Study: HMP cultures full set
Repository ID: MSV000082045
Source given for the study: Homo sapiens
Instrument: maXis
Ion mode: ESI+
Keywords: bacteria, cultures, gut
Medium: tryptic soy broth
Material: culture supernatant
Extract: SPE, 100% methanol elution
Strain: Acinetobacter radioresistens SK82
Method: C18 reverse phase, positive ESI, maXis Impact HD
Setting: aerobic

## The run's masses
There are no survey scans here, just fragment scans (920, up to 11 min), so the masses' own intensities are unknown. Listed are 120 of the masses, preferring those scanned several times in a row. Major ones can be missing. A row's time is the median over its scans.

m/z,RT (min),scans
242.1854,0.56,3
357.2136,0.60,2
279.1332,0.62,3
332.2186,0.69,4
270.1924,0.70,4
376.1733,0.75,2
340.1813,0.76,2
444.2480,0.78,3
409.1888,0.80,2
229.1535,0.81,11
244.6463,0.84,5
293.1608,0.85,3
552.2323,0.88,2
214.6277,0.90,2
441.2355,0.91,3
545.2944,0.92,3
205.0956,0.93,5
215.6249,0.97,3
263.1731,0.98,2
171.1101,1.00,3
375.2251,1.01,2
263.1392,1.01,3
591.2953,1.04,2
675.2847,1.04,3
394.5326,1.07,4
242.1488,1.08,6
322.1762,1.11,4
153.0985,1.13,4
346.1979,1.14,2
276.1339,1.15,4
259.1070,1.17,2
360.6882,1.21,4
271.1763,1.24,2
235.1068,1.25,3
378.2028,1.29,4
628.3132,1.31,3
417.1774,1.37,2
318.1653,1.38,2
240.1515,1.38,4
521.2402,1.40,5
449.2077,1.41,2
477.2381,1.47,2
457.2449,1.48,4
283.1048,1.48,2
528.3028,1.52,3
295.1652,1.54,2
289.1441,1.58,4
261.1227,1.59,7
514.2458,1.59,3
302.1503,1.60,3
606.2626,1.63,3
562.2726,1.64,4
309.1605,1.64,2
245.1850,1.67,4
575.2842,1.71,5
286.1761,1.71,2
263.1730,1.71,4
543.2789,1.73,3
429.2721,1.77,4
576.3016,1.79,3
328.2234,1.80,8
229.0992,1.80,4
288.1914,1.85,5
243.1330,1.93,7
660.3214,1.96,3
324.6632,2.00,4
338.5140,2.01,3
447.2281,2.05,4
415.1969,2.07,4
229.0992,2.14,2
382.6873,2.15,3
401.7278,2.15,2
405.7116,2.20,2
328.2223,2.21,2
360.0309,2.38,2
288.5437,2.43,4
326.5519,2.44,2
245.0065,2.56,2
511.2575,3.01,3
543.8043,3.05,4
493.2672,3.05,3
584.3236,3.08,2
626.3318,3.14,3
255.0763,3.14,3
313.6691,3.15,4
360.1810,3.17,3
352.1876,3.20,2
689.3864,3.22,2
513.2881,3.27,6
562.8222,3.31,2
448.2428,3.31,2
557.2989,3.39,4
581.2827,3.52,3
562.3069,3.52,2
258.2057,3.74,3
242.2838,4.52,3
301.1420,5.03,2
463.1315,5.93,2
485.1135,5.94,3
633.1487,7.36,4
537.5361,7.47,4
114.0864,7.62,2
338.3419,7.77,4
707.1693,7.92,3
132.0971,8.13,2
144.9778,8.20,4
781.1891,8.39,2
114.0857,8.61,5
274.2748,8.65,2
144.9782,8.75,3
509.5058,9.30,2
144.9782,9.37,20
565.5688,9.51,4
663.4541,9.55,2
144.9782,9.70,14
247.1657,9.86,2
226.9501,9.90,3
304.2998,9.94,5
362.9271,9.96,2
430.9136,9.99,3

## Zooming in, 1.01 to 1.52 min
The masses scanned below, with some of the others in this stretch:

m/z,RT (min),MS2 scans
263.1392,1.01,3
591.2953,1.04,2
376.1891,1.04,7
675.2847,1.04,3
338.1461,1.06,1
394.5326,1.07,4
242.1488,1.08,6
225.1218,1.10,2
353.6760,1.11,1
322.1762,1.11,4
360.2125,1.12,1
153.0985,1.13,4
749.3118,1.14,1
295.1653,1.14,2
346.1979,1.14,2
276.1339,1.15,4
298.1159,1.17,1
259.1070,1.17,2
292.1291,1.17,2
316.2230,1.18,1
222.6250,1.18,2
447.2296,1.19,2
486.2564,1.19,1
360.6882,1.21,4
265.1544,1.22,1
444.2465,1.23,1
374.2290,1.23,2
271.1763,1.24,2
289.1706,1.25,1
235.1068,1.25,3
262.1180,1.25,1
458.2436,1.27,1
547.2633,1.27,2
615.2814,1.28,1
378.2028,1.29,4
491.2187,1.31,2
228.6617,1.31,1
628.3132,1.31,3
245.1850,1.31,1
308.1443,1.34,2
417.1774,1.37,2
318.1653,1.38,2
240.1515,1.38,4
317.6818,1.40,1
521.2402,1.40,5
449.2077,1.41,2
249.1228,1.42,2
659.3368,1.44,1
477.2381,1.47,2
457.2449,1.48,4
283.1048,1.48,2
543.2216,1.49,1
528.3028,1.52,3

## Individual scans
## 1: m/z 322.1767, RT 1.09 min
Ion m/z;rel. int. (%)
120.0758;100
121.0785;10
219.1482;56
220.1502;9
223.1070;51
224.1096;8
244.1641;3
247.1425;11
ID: Likely Val-Phe-Gly, CC(C)C(N)C(=O)NC(Cc1ccccc1)C(=O)NCC(=O)O or a close isomer (C16H23N3O4, [M+H]+). Estimated probability 0.79. Class: Polypeptides.
Assigned peaks: m/z 247.1425 C14H19N2O2+ (loss of C2H5NO2); m/z 223.1070 C11H15N2O3+ (loss of C5H9NO); m/z 219.1482 C13H19N2O+; m/z 120.0758 C3H10N3O2+

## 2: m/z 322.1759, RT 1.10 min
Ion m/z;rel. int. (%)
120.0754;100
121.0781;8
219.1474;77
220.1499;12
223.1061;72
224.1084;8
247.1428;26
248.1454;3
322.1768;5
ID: Likely Val-Phe-Gly, CC(C)C(N)C(=O)NC(Cc1ccccc1)C(=O)NCC(=O)O or a close isomer (C16H23N3O4, [M+H]+). This scan alone may not settle the call. Estimated probability 0.72.
Assigned peaks: m/z 322.1768 C16H24N3O4+ (precursor); m/z 247.1428 C14H19N2O2+ (loss of C2H5NO2); m/z 223.1061 C11H15N2O3+ (loss of C5H9NO); m/z 219.1474 C13H19N2O+; m/z 120.0754 C3H10N3O2+

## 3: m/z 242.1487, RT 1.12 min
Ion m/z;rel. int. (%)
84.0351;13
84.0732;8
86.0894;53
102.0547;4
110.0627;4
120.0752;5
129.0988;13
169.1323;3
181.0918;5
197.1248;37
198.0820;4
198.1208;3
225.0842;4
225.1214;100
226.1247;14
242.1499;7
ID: C11H20N3O3+; most likely C11H19N3O3 as [M+H]+. No structure assigned. Much of the strong signal is not assigned to this ion.

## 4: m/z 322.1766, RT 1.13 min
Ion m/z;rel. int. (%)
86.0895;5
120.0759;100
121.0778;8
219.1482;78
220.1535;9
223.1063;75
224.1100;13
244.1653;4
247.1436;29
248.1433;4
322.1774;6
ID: Likely Val-Phe-Gly, CC(C)C(N)C(=O)NC(Cc1ccccc1)C(=O)NCC(=O)O or a close isomer (C16H23N3O4, [M+H]+). Estimated probability 0.78. Class: Polypeptides.
Assigned peaks: m/z 322.1774 C16H24N3O4+ (precursor); m/z 247.1436 C14H19N2O2+ (loss of C2H5NO2); m/z 223.1063 C11H15N2O3+ (loss of C5H9NO); m/z 219.1482 C13H19N2O+; m/z 120.0759 C3H10N3O2+

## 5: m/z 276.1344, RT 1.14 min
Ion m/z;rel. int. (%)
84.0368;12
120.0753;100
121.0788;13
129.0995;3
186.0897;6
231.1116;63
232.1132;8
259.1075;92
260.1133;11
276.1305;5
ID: Tentative composition C14H18N3O3+. Estimated probability 0.54.
Assigned peaks: m/z 276.1305 C14H18N3O3+ (precursor); m/z 259.1075 C14H15N2O3+ (loss of NH3); m/z 231.1116 C13H15N2O2+ (loss of CH3NO); m/z 186.0897 C12H12NO+ (loss of C2H6N2O2); m/z 120.0753 C3H10N3O2+
Structure candidates for C14H17N3O3 [M+H]+, most likely first: 0.45 Cyclo(S-Phe-S-Gln), NC(=O)CCC1NC(=O)C(Cc2ccccc2)NC1=O; 0.55 none of these

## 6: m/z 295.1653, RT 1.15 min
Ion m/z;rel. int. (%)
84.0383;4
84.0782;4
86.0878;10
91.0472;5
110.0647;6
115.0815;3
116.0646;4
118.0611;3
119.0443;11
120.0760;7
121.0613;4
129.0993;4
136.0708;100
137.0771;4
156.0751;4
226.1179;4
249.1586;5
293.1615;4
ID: Ion formula C15H23N2O4+; adduct and structure open. Much of the strong signal is not assigned to this ion.

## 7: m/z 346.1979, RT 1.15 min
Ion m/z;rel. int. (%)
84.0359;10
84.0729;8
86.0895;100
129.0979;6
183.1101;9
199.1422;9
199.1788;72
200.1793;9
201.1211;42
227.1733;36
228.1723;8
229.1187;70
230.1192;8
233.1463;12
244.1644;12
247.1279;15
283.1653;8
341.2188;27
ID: C15H28N3O6+; most likely C15H27N3O6 as [M+H]+. No structure assigned. Estimated probability 0.88.
Assigned peaks: m/z 283.1653 C14H23N2O4+ (loss of CH5NO2); m/z 247.1279 C10H19N2O5+ (loss of C5H9NO); m/z 244.1644 C11H22N3O3+; m/z 229.1187 C10H17N2O4+; m/z 227.1733 C12H23N2O2+; m/z 199.1788 C11H23N2O+; m/z 199.1422 C10H19N2O2+
Structure candidates for C15H27N3O6 [M+H]+, most likely first: 0.08 Val-Glu-Val, CC(C)C(N)C(=O)NC(CCC(=O)O)C(=O)NC(C(=O)O)C(C)C; 0.03 Glu-Val-Val, CC(C)C(NC(=O)C(NC(=O)C(N)CCC(=O)O)C(C)C)C(=O)O; 0.89 none of these

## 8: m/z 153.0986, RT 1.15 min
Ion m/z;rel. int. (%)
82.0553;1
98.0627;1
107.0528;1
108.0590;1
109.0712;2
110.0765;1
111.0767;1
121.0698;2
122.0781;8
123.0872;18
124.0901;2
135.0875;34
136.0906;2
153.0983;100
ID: Precursor loses H2O to 135.0875, CH2O to 123.0872. No formula scored well. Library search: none.

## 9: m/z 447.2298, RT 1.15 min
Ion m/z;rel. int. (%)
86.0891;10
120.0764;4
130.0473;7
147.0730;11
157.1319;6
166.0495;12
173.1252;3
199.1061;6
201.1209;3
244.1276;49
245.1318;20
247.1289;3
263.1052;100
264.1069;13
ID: Reads as magnesium adduct ion (MgC15H36N4O8Na+). Estimated probability 0.65.

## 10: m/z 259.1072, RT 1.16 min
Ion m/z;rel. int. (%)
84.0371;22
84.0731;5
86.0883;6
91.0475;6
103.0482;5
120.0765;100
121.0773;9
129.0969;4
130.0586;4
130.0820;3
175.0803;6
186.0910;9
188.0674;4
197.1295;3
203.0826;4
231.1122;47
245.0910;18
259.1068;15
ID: C14H15N2O3+; most likely C14H14N2O3 as [M+H]+. No structure assigned. Much of the strong signal is not assigned to this ion.

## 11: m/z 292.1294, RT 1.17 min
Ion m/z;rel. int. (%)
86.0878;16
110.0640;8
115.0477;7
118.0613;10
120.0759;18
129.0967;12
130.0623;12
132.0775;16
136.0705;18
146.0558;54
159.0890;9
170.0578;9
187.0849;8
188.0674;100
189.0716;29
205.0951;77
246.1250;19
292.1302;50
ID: Likely NC(CO)C(=O)NC(Cc1c[nH]c2ccccc12)C(=O)O or a close isomer (C14H17N3O4, [M+H]+). Estimated probability 0.71. Class: Carboxylic acids and derivatives.
Assigned peaks: m/z 292.1302 C14H18N3O4+ (precursor); m/z 205.0951 C11H13N2O2+ (loss of C3H5NO2); m/z 188.0674 C6H10N3O4+; m/z 187.0849 C11H11N2O+; m/z 146.0558 C4H8N3O3+; m/z 136.0705 C3H10N3O3+; m/z 120.0759 C3H10N3O2+; m/z 118.0613 C3H8N3O2+

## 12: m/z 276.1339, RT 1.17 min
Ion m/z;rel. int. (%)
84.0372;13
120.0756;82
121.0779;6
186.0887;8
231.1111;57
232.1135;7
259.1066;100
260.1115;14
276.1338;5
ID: Elutes with scan 10, and the two masses fit one molecule, C14H14N2O3, as [M+H]+ there and [M+NH4]+ here. So this ion is probably C14H18N3O3+.
Assigned peaks: m/z 276.1338 C14H18N3O3+ (precursor); m/z 259.1066 C14H15N2O3+ (loss of NH3); m/z 231.1111 C13H15N2O2+ (loss of CH3NO); m/z 120.0756 C3H10N3O2+
Structure candidates for C14H17N3O3 [M+H]+, most likely first: 0.45 Cyclo(S-Phe-S-Gln), NC(=O)CCC1NC(=O)C(Cc2ccccc2)NC1=O; 0.55 none of these

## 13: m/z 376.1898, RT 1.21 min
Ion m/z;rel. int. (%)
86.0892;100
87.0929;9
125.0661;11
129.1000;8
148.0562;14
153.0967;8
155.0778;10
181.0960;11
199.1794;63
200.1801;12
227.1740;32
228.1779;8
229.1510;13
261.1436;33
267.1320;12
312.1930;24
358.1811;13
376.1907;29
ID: Tentative composition C19H26N3O5+. This scan alone may not settle the call.

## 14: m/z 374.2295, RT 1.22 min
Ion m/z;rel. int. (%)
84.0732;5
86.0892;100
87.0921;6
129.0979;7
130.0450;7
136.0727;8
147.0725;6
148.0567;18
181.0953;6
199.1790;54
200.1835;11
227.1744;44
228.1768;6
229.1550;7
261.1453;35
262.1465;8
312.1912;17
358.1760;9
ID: C17H32N3O6+; most likely C17H31N3O6 as [M+H]+. No structure assigned. Estimated probability 0.91.
Assigned peaks: m/z 312.1912 C15H26N3O4+ (loss of C2H6O2); m/z 261.1453 C11H21N2O5+; m/z 229.1550 C11H21N2O3+; m/z 227.1744 C12H23N2O2+; m/z 199.1790 C11H23N2O+; m/z 181.0953 C9H13N2O2+
Structure candidates for C17H31N3O6 [M+H]+, most likely first: 0.11 Leu-Leu-Glu, CC(C)CC(N)C(=O)NC(CC(C)C)C(=O)NC(CCC(=O)O)C(=O)O; 0.08 Ile-Leu-Glu, CCC(C)C(N)C(=O)NC(CC(C)C)C(=O)NC(CCC(=O)O)C(=O)O; 0.04 Leu-Ile-Glu, CCC(C)C(NC(=O)C(N)CC(C)C)C(=O)NC(CCC(=O)O)C(=O)O; 0.04 Ile-Ile-Glu, CCC(C)C(N)C(=O)NC(C(=O)NC(CCC(=O)O)C(=O)O)C(C)CC; 0.73 none of these

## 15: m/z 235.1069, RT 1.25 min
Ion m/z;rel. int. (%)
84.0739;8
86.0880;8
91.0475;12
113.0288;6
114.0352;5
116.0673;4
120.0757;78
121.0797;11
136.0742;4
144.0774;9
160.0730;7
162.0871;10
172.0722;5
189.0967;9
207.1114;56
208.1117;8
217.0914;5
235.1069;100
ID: Ion formula C12H15N2O3+; adduct and structure open. This scan alone may not settle the call.

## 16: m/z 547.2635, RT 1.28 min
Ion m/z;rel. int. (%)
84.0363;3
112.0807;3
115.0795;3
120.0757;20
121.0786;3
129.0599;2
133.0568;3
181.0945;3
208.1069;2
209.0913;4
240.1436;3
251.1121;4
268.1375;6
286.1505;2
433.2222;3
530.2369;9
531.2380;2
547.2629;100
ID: C24H35N8O7+; most likely C24H34N8O7 as [M+H]+. No structure assigned. Estimated probability 0.88. Class: Polypeptides.
Assigned peaks: m/z 547.2629 C24H35N8O7+ (precursor); m/z 530.2369 C24H32N7O7+ (loss of NH3); m/z 286.1505 C11H20N5O4+; m/z 209.0913 C10H13N2O3+; m/z 208.1069 C10H14N3O2+; m/z 120.0757 C3H10N3O2+
Structure candidates for C24H34N8O7 [M+H]+, most likely first: 0.17 N=C(N)NCCCC(NC(=O)C1CCC(=O)N1)C(=O)NC(Cc1ccccc1)C(=O)NC(CC(N)=O)C(=O)O (in silico); 0.83 none of these

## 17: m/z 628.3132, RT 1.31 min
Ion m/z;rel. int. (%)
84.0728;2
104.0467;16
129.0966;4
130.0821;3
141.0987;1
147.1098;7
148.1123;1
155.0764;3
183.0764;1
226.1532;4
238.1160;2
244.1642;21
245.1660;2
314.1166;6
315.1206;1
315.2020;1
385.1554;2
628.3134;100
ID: C27H46N7O8S+; most likely C27H45N7O8S as [M+H]+. No structure assigned. Estimated probability 0.89. Class: Polypeptides. This scan alone may not settle the call.
Assigned peaks: m/z 628.3134 C27H46N7O8S+ (precursor); m/z 385.1554 C16H25N4O5S+; m/z 315.2020 C14H27N4O4+; m/z 244.1642 C11H22N3O3+; m/z 183.0764 C8H11N2O3+
Structure candidates for C27H45N7O8S [M+H]+, most likely first: 0.16 CSCCC(NC(=O)C(C)NC(=O)C1CCC(=O)N1)C(=O)NC(C)C(=O)N1CCCC1C(=O)NC(CCCCN)C(=O)O (in silico); 0.84 none of these

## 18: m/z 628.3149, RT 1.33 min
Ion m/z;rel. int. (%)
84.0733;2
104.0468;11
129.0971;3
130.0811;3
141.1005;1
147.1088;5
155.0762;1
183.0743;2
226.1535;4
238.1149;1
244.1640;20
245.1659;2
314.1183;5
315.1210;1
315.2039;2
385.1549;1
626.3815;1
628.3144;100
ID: C27H46N7O8S+; most likely C27H45N7O8S as [M+H]+. No structure assigned. Estimated probability 0.84. Class: Polypeptides. This scan alone may not settle the call.
Assigned peaks: m/z 628.3144 C27H46N7O8S+ (precursor); m/z 385.1549 C16H25N4O5S+; m/z 244.1640 C11H22N3O3+; m/z 238.1149 C6H16N5O5+; m/z 226.1535 C11H20N3O2+
Structure candidates for C27H45N7O8S [M+H]+, most likely first: 0.16 CSCCC(NC(=O)C(C)NC(=O)C1CCC(=O)N1)C(=O)NC(C)C(=O)N1CCCC1C(=O)NC(CCCCN)C(=O)O (in silico); 0.84 none of these

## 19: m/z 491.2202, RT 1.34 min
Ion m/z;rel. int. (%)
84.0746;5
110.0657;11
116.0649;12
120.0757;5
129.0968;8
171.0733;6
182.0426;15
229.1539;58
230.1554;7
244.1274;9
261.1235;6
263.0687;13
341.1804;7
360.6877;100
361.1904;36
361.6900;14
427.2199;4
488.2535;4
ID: C20H35N4O8S+; most likely C20H34N4O8S as [M+H]+. No structure assigned. This scan alone may not settle the call. Estimated probability 0.75.
Assigned peaks: m/z 361.1904 C15H29N4O4S+; m/z 261.1235 C14H17N2O3+; m/z 229.1539 C11H21N2O3+; m/z 120.0757 C3H10N3O2+

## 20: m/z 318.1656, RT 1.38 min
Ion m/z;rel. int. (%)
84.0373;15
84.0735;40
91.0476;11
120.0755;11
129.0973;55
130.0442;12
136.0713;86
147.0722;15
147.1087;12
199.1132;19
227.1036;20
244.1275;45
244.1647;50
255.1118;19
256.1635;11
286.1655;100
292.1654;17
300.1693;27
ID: Tentative composition C13H24N3O6+. This scan alone may not settle the call. Much of the strong signal is not assigned to this ion.

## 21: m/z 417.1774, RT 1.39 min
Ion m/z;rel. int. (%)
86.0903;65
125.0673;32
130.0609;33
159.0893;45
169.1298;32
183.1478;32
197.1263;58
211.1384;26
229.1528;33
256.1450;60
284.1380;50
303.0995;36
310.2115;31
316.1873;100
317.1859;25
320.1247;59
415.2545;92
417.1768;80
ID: Likely O=C(O)CC(NC(=O)C(Cc1c[nH]c2ccccc12)NC(=O)C1CCCN1)C(=O)O or a close isomer (C20H24N4O6, [M+H]+). Estimated probability 0.74.
Assigned peaks: m/z 417.1768 C20H25N4O6+ (precursor); m/z 317.1859 C18H25N2O3+ (loss of C2N2O3); m/z 316.1873 C17H24N4O2+•; m/z 303.0995 C18H13N3O2+•; m/z 284.1380 C16H18N3O2+; m/z 183.1478 C10H19N2O+; m/z 130.0609 C4H8N3O2+

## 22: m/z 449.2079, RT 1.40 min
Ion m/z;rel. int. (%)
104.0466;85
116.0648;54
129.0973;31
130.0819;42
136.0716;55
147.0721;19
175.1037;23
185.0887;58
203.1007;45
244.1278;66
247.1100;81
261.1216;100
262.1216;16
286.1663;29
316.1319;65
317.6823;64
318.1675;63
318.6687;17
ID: Tentative composition C18H33N4O7S+. This scan alone may not settle the call. Estimated probability 0.68.
Assigned peaks: m/z 316.1319 C13H22N3O4S+; m/z 262.1216 C10H20N3O3S+; m/z 247.1100 C10H19N2O3S+; m/z 244.1278 C10H18N3O4+; m/z 203.1007 C8H15N2O4+; m/z 136.0716 C3H10N3O3+
Structure candidates for C18H32N4O7S [M+H]+, most likely first: 0.16 CSCCC(NC(=O)C(NC(=O)C(N)C(C)O)C(C)O)C(=O)N1CCCC1C(=O)O; 0.84 none of these

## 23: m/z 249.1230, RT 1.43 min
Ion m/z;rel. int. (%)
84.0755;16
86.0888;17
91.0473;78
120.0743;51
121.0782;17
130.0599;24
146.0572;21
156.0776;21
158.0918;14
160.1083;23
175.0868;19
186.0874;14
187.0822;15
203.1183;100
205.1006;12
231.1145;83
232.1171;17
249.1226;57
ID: C13H17N2O3+; most likely C13H16N2O3 as [M+H]+. No structure assigned.

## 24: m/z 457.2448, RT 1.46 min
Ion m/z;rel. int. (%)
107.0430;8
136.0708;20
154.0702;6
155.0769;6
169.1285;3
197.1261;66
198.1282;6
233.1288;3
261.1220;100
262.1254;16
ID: Tentatively Mabetailiamide, CC(C)C1NC(=O)C2CCCN2C(=O)C(Cc2ccc(O)cc2)NC(=O)C2CCCN2C1=O or a related isomer (C24H32N4O5, [M+H]+). Estimated probability 0.59. Class: Carboxylic acids and derivatives.
Assigned peaks: m/z 261.1220 C14H17N2O3+; m/z 154.0702 C4H12NO5+; m/z 136.0708 C3H10N3O3+

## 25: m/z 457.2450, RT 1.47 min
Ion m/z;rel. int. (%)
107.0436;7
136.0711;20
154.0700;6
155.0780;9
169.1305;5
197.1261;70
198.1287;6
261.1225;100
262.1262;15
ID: Tentatively Mabetailiamide, CC(C)C1NC(=O)C2CCCN2C(=O)C(Cc2ccc(O)cc2)NC(=O)C2CCCN2C1=O or a related isomer (C24H32N4O5, [M+H]+). Estimated probability 0.59. Class: Carboxylic acids and derivatives.
Assigned peaks: m/z 261.1225 C14H17N2O3+; m/z 154.0700 C4H12NO5+; m/z 136.0711 C3H10N3O3+; m/z 107.0436 C2H7N2O3+

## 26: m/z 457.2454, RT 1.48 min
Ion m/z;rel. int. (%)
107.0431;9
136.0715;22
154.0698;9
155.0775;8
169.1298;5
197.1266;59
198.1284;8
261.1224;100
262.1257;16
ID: Tentatively Mabetailiamide, CC(C)C1NC(=O)C2CCCN2C(=O)C(Cc2ccc(O)cc2)NC(=O)C2CCCN2C1=O or a related isomer (C24H32N4O5, [M+H]+). Estimated probability 0.59. Class: Carboxylic acids and derivatives.
Assigned peaks: m/z 261.1224 C14H17N2O3+; m/z 197.1266 C10H17N2O2+; m/z 154.0698 C4H12NO5+; m/z 136.0715 C3H10N3O3+

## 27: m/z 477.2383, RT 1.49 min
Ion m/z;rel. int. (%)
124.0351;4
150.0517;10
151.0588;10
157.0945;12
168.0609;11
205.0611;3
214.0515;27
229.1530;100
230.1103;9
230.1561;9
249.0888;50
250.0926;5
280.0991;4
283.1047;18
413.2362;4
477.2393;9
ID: C20H37N4O7S+; most likely C20H36N4O7S as [M+H]+. No structure assigned. Estimated probability 0.90. Class: Polypeptides.
Assigned peaks: m/z 477.2393 C20H37N4O7S+ (precursor); m/z 229.1530 C11H21N2O3+; m/z 214.0515 C9H12NO3S+; m/z 168.0609 C3H10N3O5+; m/z 151.0588 C5H11O5+
Structure candidates for C20H36N4O7S [M+H]+, most likely first: 0.08 CCC(C)C(NC(=O)C1CCCN1C(=O)C(CCS(C)=O)NC(=O)C(N)C(C)O)C(=O)O (in silico); 0.03 CC(C)CC(NC(=O)C1CCCN1C(=O)C(CCS(C)=O)NC(=O)C(N)C(C)O)C(=O)O (in silico); 0.89 none of these

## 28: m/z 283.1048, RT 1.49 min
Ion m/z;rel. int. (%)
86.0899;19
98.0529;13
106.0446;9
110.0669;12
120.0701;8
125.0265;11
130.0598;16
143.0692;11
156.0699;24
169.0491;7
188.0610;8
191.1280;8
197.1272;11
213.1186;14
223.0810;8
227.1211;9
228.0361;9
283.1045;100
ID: Ion formula C14H16N2NaO3+; adduct and structure open. Another ion of the same compound would help confirm this.

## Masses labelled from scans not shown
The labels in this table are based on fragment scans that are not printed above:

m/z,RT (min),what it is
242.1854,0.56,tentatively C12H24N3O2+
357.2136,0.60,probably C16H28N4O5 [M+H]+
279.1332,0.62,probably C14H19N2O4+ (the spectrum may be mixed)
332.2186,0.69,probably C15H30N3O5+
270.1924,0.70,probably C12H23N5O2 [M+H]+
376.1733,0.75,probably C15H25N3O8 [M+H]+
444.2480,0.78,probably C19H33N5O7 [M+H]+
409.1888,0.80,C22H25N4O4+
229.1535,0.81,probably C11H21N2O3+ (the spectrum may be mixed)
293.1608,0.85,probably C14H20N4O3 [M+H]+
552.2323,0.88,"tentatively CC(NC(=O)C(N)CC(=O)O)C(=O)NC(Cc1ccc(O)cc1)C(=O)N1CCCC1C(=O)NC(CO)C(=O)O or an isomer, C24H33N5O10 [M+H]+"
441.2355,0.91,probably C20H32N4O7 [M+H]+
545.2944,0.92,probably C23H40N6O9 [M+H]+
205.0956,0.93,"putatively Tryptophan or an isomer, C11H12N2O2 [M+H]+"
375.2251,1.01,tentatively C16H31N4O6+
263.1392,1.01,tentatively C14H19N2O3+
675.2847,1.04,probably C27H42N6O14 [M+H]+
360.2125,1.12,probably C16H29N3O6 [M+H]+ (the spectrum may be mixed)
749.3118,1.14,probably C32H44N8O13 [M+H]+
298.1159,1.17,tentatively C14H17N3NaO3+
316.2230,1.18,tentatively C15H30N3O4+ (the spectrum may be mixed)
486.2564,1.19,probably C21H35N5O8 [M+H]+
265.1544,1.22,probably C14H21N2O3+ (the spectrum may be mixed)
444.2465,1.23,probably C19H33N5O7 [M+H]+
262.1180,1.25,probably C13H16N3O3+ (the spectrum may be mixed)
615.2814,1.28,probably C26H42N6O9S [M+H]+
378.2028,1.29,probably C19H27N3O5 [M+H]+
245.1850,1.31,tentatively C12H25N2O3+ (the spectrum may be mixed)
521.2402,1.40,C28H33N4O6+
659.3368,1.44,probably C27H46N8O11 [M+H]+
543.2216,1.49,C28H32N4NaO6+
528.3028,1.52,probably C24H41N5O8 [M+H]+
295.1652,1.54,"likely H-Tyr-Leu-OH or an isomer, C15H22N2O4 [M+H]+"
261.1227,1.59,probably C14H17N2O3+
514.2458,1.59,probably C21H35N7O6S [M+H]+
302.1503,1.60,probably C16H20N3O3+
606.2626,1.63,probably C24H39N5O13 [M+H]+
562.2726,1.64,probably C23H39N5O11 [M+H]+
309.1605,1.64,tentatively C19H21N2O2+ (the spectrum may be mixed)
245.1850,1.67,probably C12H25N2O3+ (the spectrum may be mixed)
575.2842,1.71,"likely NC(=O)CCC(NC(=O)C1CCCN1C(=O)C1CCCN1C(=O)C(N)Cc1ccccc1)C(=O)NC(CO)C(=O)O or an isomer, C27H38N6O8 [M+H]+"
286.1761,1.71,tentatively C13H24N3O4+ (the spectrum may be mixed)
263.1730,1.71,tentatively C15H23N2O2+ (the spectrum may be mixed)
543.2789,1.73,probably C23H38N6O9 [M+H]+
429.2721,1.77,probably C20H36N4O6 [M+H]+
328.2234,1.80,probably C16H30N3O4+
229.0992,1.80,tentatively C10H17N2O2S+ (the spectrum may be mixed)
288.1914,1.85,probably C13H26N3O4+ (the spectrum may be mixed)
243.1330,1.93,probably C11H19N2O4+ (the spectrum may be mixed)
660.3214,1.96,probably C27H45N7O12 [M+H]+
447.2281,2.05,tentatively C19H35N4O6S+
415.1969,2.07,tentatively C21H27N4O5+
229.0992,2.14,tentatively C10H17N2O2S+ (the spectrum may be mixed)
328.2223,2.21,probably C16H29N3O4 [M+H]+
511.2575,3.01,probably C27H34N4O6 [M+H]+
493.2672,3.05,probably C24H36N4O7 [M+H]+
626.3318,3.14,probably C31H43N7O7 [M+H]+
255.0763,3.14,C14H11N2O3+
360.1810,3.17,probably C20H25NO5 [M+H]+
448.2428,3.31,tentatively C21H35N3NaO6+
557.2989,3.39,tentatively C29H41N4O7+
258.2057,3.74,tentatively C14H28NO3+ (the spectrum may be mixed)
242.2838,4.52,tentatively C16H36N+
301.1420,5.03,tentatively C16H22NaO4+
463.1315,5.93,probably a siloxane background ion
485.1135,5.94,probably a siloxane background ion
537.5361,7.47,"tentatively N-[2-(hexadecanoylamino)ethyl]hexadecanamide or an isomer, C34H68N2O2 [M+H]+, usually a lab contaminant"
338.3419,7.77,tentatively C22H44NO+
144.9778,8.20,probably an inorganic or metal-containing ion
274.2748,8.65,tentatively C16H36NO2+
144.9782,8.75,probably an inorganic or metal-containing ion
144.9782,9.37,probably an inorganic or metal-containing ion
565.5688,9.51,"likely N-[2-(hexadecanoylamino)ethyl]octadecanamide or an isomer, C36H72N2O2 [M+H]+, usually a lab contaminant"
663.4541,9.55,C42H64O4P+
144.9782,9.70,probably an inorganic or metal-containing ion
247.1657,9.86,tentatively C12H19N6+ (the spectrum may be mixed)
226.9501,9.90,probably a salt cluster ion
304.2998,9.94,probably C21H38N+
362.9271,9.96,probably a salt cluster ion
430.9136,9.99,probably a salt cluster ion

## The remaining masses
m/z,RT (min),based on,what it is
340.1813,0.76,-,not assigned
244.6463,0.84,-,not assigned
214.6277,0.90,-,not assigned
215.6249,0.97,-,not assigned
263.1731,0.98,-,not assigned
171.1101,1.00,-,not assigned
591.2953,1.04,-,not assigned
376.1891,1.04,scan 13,tentatively C19H26N3O5+
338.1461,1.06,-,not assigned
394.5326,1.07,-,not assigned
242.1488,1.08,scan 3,probably C11H19N3O3 [M+H]+ (the spectrum may be mixed)
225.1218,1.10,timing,probably [M+H-NH3]+ of the molecule that gives 242.1488 (C11H19N3O3)
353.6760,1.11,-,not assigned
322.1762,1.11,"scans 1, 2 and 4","likely Val-Phe-Gly or an isomer, C16H23N3O4 [M+H]+"
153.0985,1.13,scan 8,not assigned
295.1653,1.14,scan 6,probably C15H23N2O4+ (the spectrum may be mixed)
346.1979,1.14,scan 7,probably C15H27N3O6 [M+H]+
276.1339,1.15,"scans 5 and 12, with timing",probably [M+NH4]+ of the molecule that gives 259.1070 (C14H14N2O3)
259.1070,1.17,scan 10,probably C14H14N2O3 [M+H]+ (the spectrum may be mixed)
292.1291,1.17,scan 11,"likely NC(CO)C(=O)NC(Cc1c[nH]c2ccccc12)C(=O)O or an isomer, C14H17N3O4 [M+H]+"
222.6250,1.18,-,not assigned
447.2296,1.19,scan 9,probably a magnesium adduct ion
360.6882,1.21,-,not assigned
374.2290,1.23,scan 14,probably C17H31N3O6 [M+H]+
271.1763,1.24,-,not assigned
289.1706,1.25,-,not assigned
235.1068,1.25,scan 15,probably C12H15N2O3+
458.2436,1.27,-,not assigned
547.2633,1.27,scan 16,probably C24H34N8O7 [M+H]+
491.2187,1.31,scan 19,probably C20H34N4O8S [M+H]+
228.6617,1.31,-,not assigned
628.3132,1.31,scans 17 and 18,probably C27H45N7O8S [M+H]+
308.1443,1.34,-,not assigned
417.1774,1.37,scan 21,"likely O=C(O)CC(NC(=O)C(Cc1c[nH]c2ccccc12)NC(=O)C1CCCN1)C(=O)O or an isomer, C20H24N4O6 [M+H]+"
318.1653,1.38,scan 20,tentatively C13H24N3O6+ (the spectrum may be mixed)
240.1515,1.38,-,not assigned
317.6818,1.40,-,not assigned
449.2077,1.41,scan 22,tentatively C18H33N4O7S+
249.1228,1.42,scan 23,probably C13H16N2O3 [M+H]+
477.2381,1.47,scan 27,probably C20H36N4O7S [M+H]+
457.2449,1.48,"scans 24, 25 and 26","tentatively Mabetailiamide or an isomer, C24H32N4O5 [M+H]+"
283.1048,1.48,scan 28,probably C14H16N2NaO3+
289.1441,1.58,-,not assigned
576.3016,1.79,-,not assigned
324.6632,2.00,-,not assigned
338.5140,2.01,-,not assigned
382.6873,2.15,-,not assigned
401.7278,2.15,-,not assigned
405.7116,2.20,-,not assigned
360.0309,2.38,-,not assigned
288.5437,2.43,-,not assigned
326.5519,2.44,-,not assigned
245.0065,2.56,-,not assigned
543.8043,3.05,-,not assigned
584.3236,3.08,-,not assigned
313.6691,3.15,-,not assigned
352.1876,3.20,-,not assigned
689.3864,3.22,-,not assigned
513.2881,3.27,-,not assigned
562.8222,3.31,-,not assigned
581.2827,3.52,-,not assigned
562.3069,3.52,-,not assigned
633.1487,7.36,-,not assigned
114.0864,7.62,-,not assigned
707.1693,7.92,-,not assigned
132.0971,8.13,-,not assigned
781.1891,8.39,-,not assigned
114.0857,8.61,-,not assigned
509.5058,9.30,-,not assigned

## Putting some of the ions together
- At 1.08 min, 2 masses probably come from one molecule, C11H19N3O3: 242.1488 [M+H]+ and 225.1218 [M+H-NH3]+.
- At 1.17 min, 2 masses probably come from one molecule, C14H14N2O3: 259.1070 [M+H]+ and 276.1339 [M+NH4]+.